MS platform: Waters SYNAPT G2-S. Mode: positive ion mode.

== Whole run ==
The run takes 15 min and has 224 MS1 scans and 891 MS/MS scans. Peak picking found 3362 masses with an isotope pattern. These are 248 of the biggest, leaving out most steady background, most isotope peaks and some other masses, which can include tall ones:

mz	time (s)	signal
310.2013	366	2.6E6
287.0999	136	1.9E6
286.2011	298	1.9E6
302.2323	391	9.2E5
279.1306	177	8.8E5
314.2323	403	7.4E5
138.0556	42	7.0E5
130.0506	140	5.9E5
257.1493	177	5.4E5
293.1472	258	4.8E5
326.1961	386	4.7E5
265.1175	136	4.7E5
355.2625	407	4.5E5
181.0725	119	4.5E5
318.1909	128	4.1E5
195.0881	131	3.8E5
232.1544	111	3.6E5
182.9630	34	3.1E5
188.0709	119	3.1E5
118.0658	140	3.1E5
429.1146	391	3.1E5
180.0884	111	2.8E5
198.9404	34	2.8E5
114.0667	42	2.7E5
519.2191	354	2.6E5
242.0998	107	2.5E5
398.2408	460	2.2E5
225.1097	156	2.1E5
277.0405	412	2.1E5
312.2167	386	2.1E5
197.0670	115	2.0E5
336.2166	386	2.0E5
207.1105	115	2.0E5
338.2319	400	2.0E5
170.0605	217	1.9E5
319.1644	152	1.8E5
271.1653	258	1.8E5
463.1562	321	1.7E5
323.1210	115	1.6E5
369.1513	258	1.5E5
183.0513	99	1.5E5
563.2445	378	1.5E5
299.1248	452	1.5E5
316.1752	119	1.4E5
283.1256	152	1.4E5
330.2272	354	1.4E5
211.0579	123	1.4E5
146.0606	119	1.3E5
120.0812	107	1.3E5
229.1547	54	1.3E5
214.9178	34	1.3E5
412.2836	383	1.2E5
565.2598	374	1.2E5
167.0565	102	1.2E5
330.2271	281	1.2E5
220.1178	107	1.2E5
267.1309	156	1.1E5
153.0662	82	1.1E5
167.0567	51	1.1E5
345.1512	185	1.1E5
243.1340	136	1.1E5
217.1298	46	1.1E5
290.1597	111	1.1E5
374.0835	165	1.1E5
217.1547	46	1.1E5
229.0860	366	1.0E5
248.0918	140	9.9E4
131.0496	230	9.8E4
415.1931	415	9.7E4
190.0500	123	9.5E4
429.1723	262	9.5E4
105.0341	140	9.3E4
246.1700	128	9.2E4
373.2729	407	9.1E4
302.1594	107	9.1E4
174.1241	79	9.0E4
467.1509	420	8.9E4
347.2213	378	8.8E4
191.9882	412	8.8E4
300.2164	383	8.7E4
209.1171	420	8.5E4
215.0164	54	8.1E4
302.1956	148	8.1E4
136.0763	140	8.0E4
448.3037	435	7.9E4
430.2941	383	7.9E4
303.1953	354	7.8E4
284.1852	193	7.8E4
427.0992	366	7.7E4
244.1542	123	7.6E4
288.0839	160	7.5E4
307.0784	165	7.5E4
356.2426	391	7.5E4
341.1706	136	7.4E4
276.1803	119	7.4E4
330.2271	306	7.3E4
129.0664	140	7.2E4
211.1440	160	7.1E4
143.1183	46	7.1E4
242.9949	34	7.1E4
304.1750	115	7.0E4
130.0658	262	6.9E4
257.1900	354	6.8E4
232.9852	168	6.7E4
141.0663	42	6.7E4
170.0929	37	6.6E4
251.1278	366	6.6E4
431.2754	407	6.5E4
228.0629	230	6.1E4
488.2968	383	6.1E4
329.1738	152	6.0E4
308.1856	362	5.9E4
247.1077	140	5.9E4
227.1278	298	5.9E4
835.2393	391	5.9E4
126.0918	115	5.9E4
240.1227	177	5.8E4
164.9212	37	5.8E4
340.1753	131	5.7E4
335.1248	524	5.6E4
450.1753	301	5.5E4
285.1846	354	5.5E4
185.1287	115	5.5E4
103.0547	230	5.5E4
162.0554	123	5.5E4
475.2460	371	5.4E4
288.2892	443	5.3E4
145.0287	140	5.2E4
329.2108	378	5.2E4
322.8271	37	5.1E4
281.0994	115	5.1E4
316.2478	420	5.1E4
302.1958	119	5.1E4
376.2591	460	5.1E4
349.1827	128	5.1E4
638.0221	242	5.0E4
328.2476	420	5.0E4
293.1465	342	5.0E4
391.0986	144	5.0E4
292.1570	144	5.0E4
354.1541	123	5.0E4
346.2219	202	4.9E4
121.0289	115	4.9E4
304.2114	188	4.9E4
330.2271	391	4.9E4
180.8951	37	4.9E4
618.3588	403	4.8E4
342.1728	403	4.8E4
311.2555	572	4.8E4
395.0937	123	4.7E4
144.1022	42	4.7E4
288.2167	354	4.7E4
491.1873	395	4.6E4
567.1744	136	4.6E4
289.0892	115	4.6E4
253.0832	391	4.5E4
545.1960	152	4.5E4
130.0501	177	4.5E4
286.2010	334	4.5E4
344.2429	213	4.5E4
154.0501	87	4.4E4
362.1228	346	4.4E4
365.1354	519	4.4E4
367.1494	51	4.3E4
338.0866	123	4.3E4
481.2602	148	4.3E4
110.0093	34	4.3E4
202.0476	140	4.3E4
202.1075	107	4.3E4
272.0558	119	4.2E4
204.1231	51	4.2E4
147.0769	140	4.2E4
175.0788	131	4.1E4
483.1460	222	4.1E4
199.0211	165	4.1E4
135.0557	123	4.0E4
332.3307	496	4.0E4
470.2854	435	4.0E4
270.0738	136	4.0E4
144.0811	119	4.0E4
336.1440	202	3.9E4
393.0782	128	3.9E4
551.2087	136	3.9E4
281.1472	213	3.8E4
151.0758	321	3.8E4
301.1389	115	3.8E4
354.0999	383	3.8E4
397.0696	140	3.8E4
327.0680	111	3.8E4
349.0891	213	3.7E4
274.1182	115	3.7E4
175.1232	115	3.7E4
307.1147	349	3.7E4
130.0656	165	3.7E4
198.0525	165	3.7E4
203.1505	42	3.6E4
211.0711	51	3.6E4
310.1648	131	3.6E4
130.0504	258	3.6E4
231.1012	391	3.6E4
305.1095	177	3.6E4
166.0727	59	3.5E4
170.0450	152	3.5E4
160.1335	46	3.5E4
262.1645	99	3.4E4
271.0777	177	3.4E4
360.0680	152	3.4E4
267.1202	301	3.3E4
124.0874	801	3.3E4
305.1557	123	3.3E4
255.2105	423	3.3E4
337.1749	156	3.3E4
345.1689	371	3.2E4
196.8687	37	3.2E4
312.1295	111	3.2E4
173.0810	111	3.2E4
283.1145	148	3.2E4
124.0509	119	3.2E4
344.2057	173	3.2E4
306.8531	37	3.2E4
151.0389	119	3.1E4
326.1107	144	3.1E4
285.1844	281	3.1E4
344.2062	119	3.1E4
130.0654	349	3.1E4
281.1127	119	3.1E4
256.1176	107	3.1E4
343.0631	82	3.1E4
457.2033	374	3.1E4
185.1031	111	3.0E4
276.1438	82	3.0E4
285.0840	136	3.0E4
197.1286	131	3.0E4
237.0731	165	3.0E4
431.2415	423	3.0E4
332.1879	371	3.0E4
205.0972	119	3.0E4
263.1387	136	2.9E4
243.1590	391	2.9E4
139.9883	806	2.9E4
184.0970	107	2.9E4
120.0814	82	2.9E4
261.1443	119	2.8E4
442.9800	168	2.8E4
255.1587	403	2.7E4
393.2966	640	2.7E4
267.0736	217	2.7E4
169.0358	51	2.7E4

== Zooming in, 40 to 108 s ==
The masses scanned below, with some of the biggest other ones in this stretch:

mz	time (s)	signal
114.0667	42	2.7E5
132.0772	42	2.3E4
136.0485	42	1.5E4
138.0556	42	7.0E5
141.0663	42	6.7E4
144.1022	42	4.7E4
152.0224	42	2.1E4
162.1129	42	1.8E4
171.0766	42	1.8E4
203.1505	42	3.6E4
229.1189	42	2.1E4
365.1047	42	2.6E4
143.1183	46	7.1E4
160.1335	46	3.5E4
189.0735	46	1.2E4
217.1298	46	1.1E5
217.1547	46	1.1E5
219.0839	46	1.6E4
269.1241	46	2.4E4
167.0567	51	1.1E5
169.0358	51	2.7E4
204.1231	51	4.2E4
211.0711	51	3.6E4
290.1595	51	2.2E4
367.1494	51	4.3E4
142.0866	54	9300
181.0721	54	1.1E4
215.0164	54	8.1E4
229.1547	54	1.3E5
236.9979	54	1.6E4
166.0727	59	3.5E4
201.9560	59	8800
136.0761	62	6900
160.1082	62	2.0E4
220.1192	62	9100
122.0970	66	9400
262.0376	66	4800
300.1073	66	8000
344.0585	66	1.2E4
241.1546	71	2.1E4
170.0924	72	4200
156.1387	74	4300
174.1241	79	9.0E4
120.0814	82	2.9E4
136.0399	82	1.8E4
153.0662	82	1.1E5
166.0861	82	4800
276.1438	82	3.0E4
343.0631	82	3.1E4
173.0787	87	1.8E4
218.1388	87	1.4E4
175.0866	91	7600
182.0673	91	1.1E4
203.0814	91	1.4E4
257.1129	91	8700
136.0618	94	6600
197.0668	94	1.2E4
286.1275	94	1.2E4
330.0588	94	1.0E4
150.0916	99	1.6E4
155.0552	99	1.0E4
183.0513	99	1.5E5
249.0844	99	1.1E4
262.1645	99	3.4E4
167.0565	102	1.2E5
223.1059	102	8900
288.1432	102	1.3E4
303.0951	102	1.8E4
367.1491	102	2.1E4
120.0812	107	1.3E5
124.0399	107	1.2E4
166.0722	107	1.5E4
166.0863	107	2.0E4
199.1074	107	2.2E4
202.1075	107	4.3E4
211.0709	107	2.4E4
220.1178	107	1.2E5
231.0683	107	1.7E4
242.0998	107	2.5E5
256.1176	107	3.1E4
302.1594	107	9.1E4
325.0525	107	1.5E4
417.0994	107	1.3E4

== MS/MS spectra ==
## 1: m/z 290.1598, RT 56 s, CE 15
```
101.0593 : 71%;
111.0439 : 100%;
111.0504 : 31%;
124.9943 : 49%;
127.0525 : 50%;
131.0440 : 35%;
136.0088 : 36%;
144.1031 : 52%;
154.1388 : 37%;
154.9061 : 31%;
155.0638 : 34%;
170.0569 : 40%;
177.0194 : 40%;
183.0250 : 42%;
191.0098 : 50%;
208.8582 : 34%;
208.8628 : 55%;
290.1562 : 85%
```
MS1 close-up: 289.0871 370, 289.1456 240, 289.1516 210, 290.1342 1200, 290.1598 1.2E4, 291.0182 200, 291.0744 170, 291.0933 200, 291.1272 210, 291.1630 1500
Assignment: Mass differences fit C6H10O4 to 144.1031. By mass alone: 144.1031 C7H14NO2+. No confident formula. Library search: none.

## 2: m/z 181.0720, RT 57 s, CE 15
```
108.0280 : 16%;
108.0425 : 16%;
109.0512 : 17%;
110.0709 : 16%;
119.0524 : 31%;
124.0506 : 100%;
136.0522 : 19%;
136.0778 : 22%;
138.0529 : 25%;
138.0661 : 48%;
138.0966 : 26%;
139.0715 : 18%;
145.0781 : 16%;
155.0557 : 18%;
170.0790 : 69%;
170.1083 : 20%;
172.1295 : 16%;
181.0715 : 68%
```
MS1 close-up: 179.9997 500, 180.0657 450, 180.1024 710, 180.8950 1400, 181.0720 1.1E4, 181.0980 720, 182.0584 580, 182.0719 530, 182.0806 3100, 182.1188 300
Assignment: Mass differences fit HNCO to 138.0661. Fragment formulas: 138.0661 C6H8N3O+, 124.0506 C5H6N3O+. C7H9N4O2+; most likely C7H8N4O2 as [M+H]+. No structure assigned.

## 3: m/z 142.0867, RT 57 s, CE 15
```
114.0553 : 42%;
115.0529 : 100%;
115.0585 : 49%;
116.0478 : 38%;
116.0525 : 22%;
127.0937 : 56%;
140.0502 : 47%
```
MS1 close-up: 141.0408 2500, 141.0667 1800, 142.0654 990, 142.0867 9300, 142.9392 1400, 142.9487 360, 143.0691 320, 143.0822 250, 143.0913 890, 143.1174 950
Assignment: Mass differences fit C2H4 to 114.0553. Best ion formula, uncertain: C7H12NO2+. This scan alone may not settle the call. Much of the strong signal is not assigned to this ion.

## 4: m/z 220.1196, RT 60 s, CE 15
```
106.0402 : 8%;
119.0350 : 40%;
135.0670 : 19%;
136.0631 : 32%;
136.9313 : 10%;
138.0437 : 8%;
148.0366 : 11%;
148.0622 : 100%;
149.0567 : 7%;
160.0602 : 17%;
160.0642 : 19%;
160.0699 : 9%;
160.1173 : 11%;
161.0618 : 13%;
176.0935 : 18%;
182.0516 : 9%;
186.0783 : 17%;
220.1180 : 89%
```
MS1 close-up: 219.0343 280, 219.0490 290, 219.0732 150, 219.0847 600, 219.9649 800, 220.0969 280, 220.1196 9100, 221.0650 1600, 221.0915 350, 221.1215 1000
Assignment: Best ion formula, uncertain: C10H14N5O+. Likely class: Imidazopyrimidines.
Structure candidates for C10H13N5O [M+H]+, most likely first: Zeatin, CC(=CCNc1nc[nH]c2ncnc1-2)CO, p=0.34; other, p=0.66

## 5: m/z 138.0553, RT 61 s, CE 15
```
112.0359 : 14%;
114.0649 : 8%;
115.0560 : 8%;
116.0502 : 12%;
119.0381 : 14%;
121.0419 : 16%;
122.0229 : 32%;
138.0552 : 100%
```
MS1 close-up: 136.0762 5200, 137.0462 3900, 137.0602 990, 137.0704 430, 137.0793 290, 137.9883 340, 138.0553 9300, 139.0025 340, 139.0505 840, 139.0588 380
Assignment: Composition C7H8NO2+; not identified further. This scan alone may not settle the call.

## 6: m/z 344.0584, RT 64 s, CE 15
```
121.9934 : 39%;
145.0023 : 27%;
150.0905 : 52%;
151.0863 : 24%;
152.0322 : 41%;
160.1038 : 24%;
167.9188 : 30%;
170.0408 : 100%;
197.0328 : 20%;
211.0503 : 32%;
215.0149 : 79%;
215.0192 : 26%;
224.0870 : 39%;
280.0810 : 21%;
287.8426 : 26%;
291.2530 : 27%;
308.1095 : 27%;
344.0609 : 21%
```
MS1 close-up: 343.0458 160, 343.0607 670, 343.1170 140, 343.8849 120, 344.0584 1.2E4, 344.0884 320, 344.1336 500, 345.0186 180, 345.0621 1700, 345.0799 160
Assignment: Mass differences fit C5H7NO3 to 215.0149. No confident formula. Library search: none.

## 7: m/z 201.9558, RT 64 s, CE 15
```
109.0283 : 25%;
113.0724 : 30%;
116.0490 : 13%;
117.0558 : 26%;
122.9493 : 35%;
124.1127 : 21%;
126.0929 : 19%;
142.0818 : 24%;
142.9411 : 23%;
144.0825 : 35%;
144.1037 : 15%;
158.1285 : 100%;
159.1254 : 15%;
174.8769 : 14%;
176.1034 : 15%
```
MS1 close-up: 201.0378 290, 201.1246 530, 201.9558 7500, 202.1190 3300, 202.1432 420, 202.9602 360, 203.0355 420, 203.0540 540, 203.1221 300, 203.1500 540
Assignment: No confident formula. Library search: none.

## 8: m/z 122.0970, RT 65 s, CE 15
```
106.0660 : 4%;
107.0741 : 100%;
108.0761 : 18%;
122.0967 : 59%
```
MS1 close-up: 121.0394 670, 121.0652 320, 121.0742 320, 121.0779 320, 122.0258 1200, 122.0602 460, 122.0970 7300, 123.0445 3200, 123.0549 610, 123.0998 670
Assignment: [M+H]+ of C8H11N; best candidate, uncertain: N,N-Dimethylaniline, CN(C)c1ccccc1. Likely class: Pyridines and derivatives.
Structure candidates for C8H11N [M+H]+, most likely first: N,N-Dimethylaniline, CN(C)c1ccccc1, p=0.56; 2,4,6-Trimethylpyridine, Cc1cc(C)nc(C)c1, p=0.05; other, p=0.39

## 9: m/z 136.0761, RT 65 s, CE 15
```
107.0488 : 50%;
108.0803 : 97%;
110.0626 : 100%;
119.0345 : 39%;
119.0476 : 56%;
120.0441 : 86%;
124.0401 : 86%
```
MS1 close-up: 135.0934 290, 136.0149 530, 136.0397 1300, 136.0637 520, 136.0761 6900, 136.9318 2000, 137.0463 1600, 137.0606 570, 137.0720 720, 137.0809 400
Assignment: Mass differences fit CO to 108.0803. Assigned ions: 120.0441 C7H6NO+, 108.0803 C7H10N+, 107.0488 C7H7O+. Best ion formula, uncertain: C8H10NO+. May be an in-source fragment.

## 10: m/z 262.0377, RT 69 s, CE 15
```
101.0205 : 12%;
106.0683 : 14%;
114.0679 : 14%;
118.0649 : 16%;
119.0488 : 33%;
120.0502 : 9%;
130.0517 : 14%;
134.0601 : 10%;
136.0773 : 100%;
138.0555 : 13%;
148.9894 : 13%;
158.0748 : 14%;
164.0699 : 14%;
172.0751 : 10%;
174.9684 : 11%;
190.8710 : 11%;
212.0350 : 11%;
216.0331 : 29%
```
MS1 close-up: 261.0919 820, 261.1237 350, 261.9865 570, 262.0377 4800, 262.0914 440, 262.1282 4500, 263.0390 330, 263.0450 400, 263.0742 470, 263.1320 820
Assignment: Fragments: 216.0331 C8H10NO4S+, 164.0699 C9H10NO2+, 119.0488 C8H7O+, 118.0649 C8H8N+. Best ion formula, uncertain: C9H12NO6S+. The spectrum may be mixed.

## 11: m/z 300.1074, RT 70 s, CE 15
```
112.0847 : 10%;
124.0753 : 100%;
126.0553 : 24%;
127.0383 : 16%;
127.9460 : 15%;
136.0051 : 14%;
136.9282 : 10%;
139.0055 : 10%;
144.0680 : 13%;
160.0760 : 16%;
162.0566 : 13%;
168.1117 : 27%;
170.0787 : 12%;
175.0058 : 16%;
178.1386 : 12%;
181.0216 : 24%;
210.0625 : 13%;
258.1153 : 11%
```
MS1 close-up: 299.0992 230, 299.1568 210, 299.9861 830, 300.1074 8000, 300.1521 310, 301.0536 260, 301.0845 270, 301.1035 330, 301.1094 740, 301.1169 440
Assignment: Mass differences fit C6H8O6 to 124.0753. Best ion formula, uncertain: C13H18NO7+. This scan alone may not settle the call.

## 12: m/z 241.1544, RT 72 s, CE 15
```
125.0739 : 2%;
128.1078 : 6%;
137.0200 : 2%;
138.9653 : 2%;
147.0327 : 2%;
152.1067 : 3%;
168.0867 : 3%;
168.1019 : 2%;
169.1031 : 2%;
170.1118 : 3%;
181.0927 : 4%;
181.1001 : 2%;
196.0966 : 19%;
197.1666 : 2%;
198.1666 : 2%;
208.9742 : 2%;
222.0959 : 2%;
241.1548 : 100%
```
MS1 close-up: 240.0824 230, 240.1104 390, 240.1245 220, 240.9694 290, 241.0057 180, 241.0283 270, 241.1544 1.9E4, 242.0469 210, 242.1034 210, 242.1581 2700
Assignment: Mass differences fit C2H7N to 196.0966. Assigned product ions: 196.0966 C10H14NO3+, 128.1078 C7H14NO+. Best ion formula, uncertain: C12H21N2O3+.

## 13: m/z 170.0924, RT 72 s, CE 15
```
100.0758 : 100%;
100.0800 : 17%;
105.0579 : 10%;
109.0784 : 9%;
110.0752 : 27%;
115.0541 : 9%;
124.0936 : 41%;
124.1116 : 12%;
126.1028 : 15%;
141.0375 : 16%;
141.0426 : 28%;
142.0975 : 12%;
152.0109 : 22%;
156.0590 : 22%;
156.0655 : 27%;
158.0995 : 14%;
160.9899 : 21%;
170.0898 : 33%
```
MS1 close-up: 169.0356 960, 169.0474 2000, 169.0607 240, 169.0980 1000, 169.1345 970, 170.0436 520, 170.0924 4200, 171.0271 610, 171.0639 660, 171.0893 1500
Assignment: Mass differences fit CO to 142.0975, CO2 to 126.1028. Composition C7H12N3O2+; not identified further. This scan alone may not settle the call. Much of the strong signal is not assigned to this ion.

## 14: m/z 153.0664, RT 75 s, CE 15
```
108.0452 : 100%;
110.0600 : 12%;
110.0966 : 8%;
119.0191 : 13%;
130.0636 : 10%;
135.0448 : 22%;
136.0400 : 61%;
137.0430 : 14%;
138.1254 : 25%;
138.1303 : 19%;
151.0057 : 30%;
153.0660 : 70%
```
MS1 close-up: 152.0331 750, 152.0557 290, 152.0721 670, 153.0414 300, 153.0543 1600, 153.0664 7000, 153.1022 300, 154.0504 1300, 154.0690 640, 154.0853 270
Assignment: Mass differences fit NH3 to 136.0400, HNCO to 110.0600, CH3NO to 108.0452. Assigned ions: 136.0400 C7H6NO2+, 110.0600 C6H8NO+, 108.0452 C6H6NO+. [M+H]+ of C7H8N2O2; best candidate, uncertain: N1-Methyl-4-pyridone-3-carboxamide, Cn1ccc(=O)c(C(N)=O)c1.
Structure candidates for C7H8N2O2 [M+H]+, most likely first: N1-Methyl-4-pyridone-3-carboxamide, Cn1ccc(=O)c(C(N)=O)c1, p=0.53; 3-hydroxy-1H-azepine-2-carboxamide, NC(=O)C1=C(O)C=CC=CN1, p=0.03; other, p=0.44

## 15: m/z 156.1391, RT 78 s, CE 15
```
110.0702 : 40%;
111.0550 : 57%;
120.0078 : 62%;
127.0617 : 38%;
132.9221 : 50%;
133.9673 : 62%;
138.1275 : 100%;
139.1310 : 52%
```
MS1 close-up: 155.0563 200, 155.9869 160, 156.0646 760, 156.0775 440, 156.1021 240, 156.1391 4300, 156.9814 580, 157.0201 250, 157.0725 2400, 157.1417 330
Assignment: Best ion formula, uncertain: C9H18NO+. This scan alone may not settle the call. Much of the strong signal is not assigned to this ion.

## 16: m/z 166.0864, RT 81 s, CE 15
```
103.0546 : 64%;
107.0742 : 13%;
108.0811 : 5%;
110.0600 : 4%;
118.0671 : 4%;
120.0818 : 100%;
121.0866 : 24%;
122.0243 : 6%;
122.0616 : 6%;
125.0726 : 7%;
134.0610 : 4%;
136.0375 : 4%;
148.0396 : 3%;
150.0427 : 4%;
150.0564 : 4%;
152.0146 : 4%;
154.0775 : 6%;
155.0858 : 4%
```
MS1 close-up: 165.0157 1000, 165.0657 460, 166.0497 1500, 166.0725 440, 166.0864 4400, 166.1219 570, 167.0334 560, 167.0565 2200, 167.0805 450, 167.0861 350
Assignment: Mass differences fit CH2O2 to 120.0818. Fragments: 122.0616 C7H8NO+, 122.0243 C6H4NO2+, 120.0818 C8H10N+, 103.0546 C8H7+. C9H12NO2+; most likely C9H11NO2 as [M+H]+. No structure assigned. The spectrum may be mixed.
Structure candidates for C9H11NO2 [M+H]+, most likely first: Phenylalanine, NC(Cc1ccccc1)C(=O)O, p=0.13; Atrolactamide, CC(O)(C(N)=O)c1ccccc1, p=0.05; other, p=0.82

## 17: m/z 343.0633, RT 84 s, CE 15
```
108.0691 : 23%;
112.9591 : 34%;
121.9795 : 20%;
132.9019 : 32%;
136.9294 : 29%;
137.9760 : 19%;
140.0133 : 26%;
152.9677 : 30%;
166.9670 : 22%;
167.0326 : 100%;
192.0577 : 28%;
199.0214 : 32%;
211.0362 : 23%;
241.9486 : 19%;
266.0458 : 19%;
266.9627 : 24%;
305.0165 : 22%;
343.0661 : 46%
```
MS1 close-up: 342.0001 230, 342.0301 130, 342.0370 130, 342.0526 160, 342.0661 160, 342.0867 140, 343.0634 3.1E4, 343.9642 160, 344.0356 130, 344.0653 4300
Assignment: Mass differences fit C6H8O6 to 167.0326. No confident formula. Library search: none.

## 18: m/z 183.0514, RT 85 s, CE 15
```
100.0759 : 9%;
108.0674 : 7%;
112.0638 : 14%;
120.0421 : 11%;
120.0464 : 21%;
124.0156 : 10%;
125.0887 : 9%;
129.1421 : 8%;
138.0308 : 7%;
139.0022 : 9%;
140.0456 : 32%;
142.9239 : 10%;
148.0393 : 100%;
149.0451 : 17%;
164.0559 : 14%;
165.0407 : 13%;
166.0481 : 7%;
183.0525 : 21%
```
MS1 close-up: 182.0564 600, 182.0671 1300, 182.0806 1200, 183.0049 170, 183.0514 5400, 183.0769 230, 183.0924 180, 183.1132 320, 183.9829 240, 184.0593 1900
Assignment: Mass differences fit H2O to 165.0407, HNCO to 140.0456. C6H7N4O3+; most likely C6H6N4O3 as [M+H]+. No structure assigned.
Structure candidates for C6H6N4O3 [M+H]+, most likely first: 9-Methyluric acid, Cn1c(=O)[nH]c2c(=O)[nH]c(=O)[nH]c21, p=0.07; 7-Methyluric acid, Cn1c(=O)[nH]c2[nH]c(=O)[nH]c(=O)c21, p=0.03; other, p=0.90

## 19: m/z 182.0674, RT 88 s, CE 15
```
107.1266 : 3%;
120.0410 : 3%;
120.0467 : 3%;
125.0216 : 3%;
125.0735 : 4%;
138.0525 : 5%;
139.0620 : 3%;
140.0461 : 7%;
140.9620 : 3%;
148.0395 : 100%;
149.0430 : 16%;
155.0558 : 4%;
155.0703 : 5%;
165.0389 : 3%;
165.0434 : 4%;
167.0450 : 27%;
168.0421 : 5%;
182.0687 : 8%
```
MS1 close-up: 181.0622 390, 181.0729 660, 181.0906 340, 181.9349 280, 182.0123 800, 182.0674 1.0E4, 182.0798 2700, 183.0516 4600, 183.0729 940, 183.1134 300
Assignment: C6H8N5O2+; most likely C6H7N5O2 as [M+H]+. No structure assigned. This scan alone may not settle the call.

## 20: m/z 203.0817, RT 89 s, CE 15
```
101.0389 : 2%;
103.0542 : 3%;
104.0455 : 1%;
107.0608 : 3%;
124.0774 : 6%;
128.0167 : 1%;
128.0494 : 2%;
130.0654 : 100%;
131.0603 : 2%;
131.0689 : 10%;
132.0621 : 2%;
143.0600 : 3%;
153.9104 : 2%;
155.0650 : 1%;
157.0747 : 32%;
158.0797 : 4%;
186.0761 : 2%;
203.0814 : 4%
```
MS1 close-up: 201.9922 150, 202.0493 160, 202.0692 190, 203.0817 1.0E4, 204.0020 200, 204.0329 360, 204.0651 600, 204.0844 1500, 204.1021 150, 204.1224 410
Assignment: C11H11N2O2+; most likely C11H10N2O2 as [M+H]+. No structure assigned. This scan alone may not settle the call.

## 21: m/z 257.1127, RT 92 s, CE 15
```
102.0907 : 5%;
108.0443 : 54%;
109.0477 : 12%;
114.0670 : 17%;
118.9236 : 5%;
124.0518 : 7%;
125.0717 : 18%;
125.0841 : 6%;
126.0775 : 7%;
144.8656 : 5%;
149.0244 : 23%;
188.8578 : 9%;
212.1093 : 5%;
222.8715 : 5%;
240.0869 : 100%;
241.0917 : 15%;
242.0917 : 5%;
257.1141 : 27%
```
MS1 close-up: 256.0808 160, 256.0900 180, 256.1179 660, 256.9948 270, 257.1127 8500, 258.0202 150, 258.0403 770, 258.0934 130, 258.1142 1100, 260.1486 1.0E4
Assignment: Mass differences fit NH3 to 240.0869, C5H8O4 to 125.0717. Best ion formula, uncertain: C11H17N2O5+. This scan alone may not settle the call.
Structure candidates for C11H16N2O5 [M+H]+, most likely first: 1-(beta-Ribofuranosyl)-1,4-dihydronicotinamide, NC(=O)C1=CN(C2OC(CO)C(O)C2O)C=CC1, p=0.28; NC(=O)C1=CN(C2OC(CO)C(O)C2O)CC=C1, p=0.06; NC(=O)C1=CC=CN(C2OC(CO)C(O)C2O)C1, p=0.03; other, p=0.63

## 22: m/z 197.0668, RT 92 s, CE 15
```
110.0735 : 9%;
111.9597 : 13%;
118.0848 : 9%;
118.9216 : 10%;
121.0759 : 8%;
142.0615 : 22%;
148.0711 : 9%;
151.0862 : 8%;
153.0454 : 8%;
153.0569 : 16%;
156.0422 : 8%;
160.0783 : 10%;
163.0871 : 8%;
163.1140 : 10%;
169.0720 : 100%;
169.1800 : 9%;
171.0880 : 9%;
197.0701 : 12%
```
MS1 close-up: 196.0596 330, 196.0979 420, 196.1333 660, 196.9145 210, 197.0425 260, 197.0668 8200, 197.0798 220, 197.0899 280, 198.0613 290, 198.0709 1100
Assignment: Mass differences fit CO to 169.0720. Fragments: 169.0720 C6H9N4O2+, 142.0615 C5H8N3O2+. [M+H]+ of C7H8N4O3; best candidate, uncertain: 1,3-dimethyluric acid, Cn1c(=O)c2[nH]c(=O)[nH]c2n(C)c1=O.
Structure candidates for C7H8N4O3 [M+H]+, most likely first: 1,3-dimethyluric acid, Cn1c(=O)c2[nH]c(=O)[nH]c2n(C)c1=O, p=0.57; other, p=0.43

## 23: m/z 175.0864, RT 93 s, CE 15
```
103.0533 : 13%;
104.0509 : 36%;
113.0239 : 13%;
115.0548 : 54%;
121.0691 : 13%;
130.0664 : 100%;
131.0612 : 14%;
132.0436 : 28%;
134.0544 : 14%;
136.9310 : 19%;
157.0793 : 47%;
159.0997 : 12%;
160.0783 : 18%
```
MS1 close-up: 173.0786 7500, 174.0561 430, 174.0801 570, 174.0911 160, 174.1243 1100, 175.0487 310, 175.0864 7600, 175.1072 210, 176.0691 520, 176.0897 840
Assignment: C10H11N2O+; most likely C10H10N2O as [M+H]+. No structure assigned.
Structure candidates for C10H10N2O [M+H]+, most likely first: 4-amino-2-methylquinolin-3-ol, Cc1nc2ccccc2c(N)c1O, p=0.06; 1,3-dihydro-5-methyl-2h-1,4-benzodiazepen-2-one, CC1=NCC(O)=Nc2ccccc21, p=0.05; Cc1cc(=O)[nH]c2cc(N)ccc12, p=0.05; Cc1ccc2ccc(O)c(N)c2n1 (in silico), p=0.03; other, p=0.81

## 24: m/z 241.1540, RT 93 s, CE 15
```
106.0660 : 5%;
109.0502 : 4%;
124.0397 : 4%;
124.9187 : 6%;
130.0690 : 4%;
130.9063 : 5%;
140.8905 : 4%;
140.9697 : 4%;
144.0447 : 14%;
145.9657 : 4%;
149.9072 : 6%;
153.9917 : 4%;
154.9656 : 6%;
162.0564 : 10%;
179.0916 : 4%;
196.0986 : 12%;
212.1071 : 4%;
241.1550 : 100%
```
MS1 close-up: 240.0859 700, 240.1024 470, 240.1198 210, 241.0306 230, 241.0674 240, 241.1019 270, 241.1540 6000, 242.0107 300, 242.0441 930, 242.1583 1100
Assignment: Best ion formula, uncertain: C12H21N2O3+. This scan alone may not settle the call.

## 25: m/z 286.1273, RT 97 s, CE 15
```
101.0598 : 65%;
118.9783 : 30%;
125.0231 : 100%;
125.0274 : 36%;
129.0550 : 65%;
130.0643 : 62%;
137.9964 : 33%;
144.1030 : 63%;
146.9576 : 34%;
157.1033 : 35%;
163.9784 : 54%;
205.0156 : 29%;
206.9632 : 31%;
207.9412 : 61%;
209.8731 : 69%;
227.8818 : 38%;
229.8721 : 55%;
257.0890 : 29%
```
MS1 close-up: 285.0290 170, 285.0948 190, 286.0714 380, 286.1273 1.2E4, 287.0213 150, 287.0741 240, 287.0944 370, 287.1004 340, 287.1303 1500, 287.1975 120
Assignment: Best ion formula, uncertain: C13H20NO6+. This scan alone may not settle the call. Much of the strong signal is not assigned to this ion.

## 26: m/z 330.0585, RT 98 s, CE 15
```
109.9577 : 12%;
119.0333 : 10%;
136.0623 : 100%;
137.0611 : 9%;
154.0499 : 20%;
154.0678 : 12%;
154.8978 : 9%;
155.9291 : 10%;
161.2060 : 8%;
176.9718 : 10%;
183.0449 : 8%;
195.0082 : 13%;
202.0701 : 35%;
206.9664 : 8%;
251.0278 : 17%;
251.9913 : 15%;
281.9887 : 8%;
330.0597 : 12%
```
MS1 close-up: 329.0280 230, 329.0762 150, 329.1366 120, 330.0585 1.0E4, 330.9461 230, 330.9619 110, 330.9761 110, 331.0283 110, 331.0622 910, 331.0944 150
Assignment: Best ion formula, uncertain: C10H13N5O6P+.

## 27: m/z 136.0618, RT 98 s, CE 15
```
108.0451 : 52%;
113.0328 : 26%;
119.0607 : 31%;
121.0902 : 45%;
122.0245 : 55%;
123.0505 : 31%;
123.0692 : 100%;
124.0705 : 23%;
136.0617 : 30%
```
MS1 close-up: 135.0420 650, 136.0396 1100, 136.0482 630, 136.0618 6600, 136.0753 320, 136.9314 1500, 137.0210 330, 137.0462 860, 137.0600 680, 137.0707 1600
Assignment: Elutes with scan 26, whose fragments include this mass, so it may be a piece broken off in the ion source. From this scan alone: Best ion formula, uncertain: C5H6N5+. Much of the strong signal is not assigned to this ion.

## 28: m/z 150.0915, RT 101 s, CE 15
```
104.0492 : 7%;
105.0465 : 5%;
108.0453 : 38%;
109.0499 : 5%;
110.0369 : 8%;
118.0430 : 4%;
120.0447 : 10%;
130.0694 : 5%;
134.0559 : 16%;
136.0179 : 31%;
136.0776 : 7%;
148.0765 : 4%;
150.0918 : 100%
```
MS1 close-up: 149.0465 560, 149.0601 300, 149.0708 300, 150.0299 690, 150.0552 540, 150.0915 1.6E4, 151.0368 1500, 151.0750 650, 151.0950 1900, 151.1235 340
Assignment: Mass differences fit C3H6 to 108.0453, C2H6O to 104.0492. Assigned ions: 120.0447 C7H6NO+, 108.0453 C6H6NO+, 104.0492 C7H6N+. Best ion formula, uncertain: C9H12NO+.

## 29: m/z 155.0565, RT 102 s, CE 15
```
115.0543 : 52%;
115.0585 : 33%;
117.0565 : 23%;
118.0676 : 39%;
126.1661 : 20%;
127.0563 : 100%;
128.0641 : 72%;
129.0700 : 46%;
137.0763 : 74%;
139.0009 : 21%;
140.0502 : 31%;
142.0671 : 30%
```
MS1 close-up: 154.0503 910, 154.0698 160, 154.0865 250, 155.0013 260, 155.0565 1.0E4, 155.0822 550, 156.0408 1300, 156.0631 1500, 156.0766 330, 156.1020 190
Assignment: Best ion formula, uncertain: C5H7N4O2+. May be an in-source fragment. Much of the strong signal is not assigned to this ion.

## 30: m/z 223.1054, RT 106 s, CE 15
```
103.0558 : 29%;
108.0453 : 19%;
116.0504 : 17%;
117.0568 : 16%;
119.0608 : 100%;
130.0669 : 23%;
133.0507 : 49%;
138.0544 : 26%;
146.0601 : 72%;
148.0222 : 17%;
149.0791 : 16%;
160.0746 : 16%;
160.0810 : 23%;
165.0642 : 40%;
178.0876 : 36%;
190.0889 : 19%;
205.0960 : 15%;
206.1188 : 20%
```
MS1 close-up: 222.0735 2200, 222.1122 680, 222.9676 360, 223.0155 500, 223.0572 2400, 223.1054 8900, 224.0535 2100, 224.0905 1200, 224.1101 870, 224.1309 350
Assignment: Mass differences fit H2O to 205.0960. Formula candidates: C9H16N2NaO3+, score 0.12. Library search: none.

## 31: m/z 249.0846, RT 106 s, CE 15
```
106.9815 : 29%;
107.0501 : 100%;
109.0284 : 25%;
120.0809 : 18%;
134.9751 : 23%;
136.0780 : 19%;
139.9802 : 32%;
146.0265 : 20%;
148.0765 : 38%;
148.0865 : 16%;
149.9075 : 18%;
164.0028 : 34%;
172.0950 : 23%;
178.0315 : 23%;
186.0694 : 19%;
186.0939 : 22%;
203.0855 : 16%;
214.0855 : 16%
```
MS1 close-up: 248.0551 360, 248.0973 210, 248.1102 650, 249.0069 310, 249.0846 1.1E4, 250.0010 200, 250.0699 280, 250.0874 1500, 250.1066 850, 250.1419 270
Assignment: Best ion formula, uncertain: C10H14N2NaO4+. This scan alone may not settle the call. Much of the strong signal is not assigned to this ion.

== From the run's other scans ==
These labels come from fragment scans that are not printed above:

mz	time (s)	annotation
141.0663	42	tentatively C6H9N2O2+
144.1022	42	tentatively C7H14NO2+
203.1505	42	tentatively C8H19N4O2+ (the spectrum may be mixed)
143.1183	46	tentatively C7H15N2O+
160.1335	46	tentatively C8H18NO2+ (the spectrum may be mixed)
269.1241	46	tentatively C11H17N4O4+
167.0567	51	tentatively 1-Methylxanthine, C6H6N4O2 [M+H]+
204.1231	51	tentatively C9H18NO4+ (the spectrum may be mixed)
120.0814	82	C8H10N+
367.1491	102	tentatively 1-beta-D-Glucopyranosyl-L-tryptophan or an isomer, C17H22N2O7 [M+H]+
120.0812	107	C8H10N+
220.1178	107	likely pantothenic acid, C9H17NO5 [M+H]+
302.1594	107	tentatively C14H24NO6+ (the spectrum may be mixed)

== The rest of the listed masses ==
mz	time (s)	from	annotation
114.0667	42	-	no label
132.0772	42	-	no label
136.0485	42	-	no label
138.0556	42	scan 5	probably C7H8NO2+
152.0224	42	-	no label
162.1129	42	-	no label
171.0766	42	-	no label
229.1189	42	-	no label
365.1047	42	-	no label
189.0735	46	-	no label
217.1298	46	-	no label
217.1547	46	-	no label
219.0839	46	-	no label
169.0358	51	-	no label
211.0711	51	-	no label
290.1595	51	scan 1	no label
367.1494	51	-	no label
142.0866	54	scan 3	tentatively C7H12NO2+ (the spectrum may be mixed)
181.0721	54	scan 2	probably C7H8N4O2 [M+H]+
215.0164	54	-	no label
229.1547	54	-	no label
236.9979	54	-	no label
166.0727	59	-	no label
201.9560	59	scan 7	no label
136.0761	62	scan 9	tentatively C8H10NO+
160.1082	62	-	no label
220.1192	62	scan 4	tentatively C10H14N5O+
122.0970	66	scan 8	tentatively N,N-Dimethylaniline, C8H11N [M+H]+, usually a lab contaminant
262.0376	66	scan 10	tentatively C9H12NO6S+ (the spectrum may be mixed)
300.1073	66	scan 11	tentatively C13H18NO7+
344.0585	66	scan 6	no label
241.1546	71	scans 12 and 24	tentatively C12H21N2O3+
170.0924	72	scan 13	probably C7H12N3O2+ (the spectrum may be mixed)
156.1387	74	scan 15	tentatively C9H18NO+ (the spectrum may be mixed)
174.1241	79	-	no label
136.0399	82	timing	probably [M+H-NH3]+ of the molecule that gives 153.0662 (tentatively N1-Methyl-4-pyridone-3-carboxamide)
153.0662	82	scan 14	tentatively N1-Methyl-4-pyridone-3-carboxamide, C7H8N2O2 [M+H]+
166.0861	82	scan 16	probably C9H11NO2 [M+H]+ (the spectrum may be mixed)
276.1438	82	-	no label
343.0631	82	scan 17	no label
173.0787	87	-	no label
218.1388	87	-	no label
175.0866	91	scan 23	probably C10H10N2O [M+H]+
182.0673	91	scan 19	probably C6H7N5O2 [M+H]+
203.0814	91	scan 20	probably C11H10N2O2 [M+H]+
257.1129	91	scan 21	tentatively C11H17N2O5+
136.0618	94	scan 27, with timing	C5H6N5+, probably an in-source fragment of the molecule that gives 330.0588 (tentatively C10H13N5O6P+)
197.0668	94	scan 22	tentatively 1,3-dimethyluric acid, C7H8N4O3 [M+H]+
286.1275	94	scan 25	tentatively C13H20NO6+ (the spectrum may be mixed)
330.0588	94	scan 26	tentatively C10H13N5O6P+
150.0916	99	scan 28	tentatively C9H12NO+
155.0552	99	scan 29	tentatively C5H7N4O2+ (the spectrum may be mixed)
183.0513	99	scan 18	probably C6H6N4O3 [M+H]+
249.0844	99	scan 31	tentatively C10H14N2NaO4+ (the spectrum may be mixed)
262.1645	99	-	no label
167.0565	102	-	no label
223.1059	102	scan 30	no label
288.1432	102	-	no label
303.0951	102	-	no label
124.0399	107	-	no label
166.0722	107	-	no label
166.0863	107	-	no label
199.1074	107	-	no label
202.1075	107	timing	probably [M+H-H2O]+ of the molecule that gives 220.1178 (likely pantothenic acid)
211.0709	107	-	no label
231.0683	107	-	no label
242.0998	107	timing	probably [M+Na]+ of the molecule that gives 220.1178 (likely pantothenic acid)
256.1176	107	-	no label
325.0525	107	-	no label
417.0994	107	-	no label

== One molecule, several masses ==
- At 82 s, 2 masses probably come from one molecule, tentatively N1-Methyl-4-pyridone-3-carboxamide (C7H8N2O2): 153.0662 [M+H]+ and 136.0399 [M+H-NH3]+.
- At 107 s, 3 masses probably come from one molecule, likely pantothenic acid (C9H17NO5): 220.1178 [M+H]+, 242.0998 [M+Na]+ and 202.1075 [M+H-H2O]+.